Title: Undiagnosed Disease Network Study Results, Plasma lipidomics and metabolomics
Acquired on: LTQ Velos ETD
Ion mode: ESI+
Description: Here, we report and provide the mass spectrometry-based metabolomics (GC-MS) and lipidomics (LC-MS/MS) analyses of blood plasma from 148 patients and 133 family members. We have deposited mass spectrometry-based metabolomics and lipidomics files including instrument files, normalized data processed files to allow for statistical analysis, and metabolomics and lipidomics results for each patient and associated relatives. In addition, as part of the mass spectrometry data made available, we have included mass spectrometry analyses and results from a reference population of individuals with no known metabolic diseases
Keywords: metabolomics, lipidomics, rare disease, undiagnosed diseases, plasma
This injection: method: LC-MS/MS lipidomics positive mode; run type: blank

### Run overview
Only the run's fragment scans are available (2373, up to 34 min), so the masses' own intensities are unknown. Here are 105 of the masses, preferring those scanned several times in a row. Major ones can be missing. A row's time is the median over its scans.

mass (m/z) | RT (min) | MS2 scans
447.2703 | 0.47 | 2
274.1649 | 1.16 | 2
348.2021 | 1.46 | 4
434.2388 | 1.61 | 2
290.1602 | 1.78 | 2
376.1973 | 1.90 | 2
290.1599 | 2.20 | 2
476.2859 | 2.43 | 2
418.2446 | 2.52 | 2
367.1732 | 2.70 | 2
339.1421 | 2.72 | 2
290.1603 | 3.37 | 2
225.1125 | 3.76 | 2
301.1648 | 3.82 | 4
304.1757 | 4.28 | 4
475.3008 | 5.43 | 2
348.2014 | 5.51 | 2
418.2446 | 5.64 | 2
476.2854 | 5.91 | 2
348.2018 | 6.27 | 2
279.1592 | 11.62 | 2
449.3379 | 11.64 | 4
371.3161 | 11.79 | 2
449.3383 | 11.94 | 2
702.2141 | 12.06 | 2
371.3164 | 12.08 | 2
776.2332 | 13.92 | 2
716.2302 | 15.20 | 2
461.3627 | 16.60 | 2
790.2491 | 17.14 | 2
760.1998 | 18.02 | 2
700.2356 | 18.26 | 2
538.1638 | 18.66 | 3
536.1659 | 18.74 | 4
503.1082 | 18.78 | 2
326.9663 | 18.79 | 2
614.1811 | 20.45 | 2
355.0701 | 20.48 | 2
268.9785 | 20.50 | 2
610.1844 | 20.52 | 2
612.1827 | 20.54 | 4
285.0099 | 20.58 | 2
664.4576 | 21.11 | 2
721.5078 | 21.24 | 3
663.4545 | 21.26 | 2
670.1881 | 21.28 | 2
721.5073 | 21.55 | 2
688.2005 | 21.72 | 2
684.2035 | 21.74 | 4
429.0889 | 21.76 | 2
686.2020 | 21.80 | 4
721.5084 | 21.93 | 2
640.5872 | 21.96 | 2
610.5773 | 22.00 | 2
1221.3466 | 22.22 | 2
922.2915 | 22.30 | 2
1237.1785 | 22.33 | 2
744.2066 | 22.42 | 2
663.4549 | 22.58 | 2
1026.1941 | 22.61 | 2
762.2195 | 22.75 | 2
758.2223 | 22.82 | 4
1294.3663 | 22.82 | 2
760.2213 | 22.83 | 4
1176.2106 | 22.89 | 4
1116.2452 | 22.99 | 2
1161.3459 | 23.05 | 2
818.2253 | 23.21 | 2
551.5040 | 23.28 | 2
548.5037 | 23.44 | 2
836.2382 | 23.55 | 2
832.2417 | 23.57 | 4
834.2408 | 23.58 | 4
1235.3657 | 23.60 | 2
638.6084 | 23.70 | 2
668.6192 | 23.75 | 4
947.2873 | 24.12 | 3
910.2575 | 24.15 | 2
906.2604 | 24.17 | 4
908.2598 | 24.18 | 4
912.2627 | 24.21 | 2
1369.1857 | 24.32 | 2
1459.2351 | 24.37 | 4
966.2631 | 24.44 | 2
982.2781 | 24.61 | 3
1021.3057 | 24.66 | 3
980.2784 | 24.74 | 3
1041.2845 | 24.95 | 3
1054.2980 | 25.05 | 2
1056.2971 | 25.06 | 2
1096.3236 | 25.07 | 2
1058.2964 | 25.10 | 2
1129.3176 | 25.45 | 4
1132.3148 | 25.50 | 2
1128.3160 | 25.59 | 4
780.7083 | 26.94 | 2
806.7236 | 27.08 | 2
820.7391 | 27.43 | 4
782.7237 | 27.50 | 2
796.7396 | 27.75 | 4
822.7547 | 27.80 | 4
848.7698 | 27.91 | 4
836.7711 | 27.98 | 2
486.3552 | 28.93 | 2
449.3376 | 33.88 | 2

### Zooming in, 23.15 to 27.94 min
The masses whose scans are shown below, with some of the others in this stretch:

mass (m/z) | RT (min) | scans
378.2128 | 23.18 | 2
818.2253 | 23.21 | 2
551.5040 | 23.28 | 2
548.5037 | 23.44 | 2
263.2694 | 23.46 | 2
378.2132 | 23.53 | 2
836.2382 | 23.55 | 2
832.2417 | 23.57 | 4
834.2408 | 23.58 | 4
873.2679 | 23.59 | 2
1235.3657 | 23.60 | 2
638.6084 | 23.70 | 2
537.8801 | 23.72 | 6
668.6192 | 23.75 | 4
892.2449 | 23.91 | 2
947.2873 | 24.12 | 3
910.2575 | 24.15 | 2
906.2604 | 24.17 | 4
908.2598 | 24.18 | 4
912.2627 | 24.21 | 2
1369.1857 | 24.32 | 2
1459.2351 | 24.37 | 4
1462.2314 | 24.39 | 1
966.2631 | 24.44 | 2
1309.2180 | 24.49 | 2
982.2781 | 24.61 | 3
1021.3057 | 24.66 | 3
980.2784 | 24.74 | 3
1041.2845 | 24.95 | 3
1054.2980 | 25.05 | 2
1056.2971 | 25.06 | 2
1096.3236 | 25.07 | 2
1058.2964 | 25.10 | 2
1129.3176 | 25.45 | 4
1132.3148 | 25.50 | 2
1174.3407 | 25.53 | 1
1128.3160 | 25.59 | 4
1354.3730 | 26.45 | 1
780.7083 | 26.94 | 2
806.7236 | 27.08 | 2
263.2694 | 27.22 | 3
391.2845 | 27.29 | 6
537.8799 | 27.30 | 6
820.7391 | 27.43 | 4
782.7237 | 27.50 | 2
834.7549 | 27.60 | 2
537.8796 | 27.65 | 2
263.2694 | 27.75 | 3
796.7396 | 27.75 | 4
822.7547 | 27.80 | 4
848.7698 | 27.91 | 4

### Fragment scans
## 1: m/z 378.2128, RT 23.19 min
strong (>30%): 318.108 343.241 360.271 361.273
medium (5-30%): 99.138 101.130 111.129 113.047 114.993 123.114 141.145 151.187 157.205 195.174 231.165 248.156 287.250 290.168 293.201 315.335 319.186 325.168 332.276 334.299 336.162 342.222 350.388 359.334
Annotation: Tentative composition C17H32NO8+. This scan alone may not settle the call.

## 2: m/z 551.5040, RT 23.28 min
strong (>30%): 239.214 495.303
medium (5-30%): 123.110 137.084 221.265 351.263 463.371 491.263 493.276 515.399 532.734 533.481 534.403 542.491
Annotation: Ion formula C35H67O4+; adduct and structure open. This scan alone may not settle the call.

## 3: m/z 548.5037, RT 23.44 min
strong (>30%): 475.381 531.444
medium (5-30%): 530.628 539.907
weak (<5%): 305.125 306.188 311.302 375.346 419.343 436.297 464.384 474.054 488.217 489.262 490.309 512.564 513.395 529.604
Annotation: Ion formula C35H66NO3+; adduct and structure open. This scan alone may not settle the call. Some main peaks are unassigned, so the spectrum may be mixed.

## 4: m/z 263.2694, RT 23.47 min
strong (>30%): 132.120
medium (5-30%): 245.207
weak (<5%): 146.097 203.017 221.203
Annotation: Tentative composition C14H35N2O2+. This scan alone may not settle the call. Some main peaks are unassigned, so the spectrum may be mixed.

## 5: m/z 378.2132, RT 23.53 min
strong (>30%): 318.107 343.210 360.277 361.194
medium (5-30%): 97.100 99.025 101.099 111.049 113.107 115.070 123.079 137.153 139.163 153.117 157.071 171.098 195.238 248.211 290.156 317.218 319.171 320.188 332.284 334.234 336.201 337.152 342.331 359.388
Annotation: Tentative composition C17H32NO8+. This scan alone may not settle the call.

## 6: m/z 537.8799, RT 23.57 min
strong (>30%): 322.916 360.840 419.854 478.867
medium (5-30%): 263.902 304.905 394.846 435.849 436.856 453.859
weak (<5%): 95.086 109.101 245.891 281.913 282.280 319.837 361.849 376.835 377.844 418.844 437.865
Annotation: Reads as inorganic or metal-containing ion.

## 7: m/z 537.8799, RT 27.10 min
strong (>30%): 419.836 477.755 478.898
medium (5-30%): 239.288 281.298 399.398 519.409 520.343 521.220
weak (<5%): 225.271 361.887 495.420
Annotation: Reads as inorganic or metal-containing ion. This scan alone may not settle the call.

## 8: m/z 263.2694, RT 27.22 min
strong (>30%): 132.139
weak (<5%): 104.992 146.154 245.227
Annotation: Tentative composition C14H35N2O2+.
Fragment ions:
132.139 C7H18NO+

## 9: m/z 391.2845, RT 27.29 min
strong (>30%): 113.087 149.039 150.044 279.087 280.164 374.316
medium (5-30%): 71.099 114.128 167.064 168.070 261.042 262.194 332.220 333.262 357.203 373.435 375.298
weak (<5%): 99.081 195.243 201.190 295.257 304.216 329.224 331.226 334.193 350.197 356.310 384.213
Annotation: Ion formula C24H39O4+; adduct and structure open. This scan alone may not settle the call. Some main peaks are unassigned, so the spectrum may be mixed.

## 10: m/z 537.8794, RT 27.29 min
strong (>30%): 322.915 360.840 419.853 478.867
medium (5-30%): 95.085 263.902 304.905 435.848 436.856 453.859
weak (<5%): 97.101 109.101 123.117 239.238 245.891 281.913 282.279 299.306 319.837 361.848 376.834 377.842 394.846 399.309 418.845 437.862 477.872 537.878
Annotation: Reads as inorganic or metal-containing ion.

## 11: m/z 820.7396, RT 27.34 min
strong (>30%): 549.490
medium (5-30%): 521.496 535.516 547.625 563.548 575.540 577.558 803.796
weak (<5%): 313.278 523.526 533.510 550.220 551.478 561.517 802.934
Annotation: Ion formula C51H98NO6+; adduct and structure open.

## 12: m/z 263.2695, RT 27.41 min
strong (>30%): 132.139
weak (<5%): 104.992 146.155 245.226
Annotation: Tentative composition C14H35N2O2+.
Fragment ions:
132.139 C7H18NO+

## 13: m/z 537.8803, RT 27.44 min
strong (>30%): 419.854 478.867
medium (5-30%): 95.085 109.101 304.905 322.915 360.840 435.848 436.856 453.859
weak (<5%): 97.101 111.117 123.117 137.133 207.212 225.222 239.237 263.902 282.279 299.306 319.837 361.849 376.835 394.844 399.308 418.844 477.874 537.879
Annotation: Reads as inorganic or metal-containing ion.

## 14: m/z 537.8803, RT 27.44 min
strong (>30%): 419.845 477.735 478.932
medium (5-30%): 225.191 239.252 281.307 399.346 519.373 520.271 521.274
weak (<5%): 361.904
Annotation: Reads as inorganic or metal-containing ion. This scan alone may not settle the call.

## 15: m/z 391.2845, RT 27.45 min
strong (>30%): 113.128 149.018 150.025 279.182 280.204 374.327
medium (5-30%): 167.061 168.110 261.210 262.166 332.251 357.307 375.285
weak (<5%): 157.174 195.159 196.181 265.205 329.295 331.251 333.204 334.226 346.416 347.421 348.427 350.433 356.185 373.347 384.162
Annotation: Tentative composition C24H39O4+. Some main peaks are unassigned, so the spectrum may be mixed.

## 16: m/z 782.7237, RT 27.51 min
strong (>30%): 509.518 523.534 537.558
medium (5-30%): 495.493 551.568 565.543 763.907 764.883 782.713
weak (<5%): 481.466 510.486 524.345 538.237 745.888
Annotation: Ion formula C48H96NO6+; adduct and structure open. Class: Glycerolipids. This scan alone may not settle the call.

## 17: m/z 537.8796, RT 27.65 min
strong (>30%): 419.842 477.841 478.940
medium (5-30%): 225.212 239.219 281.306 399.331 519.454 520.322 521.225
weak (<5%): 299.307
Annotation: Reads as inorganic or metal-containing ion. This scan alone may not settle the call.

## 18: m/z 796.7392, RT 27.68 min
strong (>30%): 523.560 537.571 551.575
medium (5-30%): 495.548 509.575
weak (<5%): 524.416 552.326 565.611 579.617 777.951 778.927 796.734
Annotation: Tentative composition C49H98NO6+. Some main peaks are unassigned, so the spectrum may be mixed.

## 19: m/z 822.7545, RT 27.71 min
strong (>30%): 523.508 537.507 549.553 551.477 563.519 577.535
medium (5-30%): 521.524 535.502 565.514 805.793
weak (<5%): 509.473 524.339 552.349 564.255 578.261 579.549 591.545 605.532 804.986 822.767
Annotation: Ion formula C51H100NO6+; adduct and structure open. This scan alone may not settle the call. Some main peaks are unassigned, so the spectrum may be mixed.

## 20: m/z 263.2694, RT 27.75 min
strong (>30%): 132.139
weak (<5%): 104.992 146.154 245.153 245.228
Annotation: Tentative composition C14H35N2O2+.
Fragment ions:
132.139 C7H18NO+

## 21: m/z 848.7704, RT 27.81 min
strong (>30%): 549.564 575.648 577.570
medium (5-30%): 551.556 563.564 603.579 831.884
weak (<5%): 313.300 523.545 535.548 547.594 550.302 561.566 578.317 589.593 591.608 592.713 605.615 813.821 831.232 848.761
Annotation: Ion formula C53H102NO6+; adduct and structure open. This scan alone may not settle the call.

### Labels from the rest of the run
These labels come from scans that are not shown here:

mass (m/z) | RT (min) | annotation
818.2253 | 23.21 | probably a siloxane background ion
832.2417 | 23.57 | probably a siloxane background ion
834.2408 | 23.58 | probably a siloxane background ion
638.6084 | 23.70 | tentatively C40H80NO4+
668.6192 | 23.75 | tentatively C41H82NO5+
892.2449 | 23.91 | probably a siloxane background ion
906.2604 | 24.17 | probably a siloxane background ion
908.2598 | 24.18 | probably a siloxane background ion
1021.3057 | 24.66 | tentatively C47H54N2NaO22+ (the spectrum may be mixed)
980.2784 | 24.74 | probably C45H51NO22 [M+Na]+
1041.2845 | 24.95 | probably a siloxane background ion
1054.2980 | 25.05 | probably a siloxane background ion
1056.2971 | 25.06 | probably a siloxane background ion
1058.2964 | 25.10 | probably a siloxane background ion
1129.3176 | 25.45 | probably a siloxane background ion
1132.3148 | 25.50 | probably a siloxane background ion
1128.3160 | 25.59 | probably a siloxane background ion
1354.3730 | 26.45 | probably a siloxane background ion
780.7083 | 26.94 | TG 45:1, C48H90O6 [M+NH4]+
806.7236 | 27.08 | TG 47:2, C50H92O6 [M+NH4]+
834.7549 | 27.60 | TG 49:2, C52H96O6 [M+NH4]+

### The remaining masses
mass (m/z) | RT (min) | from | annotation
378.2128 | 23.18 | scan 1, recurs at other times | tentatively C17H32NO8+ (perhaps background, or a peak's tail)
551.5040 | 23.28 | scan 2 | probably C35H67O4+
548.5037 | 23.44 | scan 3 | probably C35H66NO3+ (the spectrum may be mixed)
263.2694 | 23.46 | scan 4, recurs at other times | tentatively C14H35N2O2+ (the spectrum may be mixed) (perhaps background, or a peak's tail)
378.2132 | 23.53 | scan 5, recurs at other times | tentatively C17H32NO8+ (perhaps background, or a peak's tail)
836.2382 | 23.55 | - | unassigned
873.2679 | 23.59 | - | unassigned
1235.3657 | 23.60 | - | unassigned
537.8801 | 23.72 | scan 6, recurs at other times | probably an inorganic or metal-containing ion (perhaps background, or a peak's tail)
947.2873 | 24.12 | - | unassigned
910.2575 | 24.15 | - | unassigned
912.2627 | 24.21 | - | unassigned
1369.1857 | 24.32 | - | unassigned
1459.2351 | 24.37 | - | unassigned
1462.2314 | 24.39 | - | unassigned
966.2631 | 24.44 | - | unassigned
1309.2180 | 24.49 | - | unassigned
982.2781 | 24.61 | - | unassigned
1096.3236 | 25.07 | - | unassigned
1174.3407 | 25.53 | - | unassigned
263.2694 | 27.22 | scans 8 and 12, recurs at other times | tentatively C14H35N2O2+ (perhaps background, or a peak's tail)
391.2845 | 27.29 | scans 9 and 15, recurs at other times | probably C24H39O4+ (the spectrum may be mixed) (perhaps background, or a peak's tail)
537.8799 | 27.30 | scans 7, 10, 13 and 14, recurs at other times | probably an inorganic or metal-containing ion (perhaps background, or a peak's tail)
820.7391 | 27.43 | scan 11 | probably C51H98NO6+
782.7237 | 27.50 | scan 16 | probably C48H96NO6+
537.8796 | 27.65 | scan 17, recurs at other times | probably an inorganic or metal-containing ion (perhaps background, or a peak's tail)
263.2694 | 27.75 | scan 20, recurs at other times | tentatively C14H35N2O2+ (perhaps background, or a peak's tail)
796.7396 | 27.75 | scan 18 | tentatively C49H98NO6+ (the spectrum may be mixed)
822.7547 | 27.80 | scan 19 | probably C51H100NO6+ (the spectrum may be mixed)
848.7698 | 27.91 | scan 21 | probably C53H102NO6+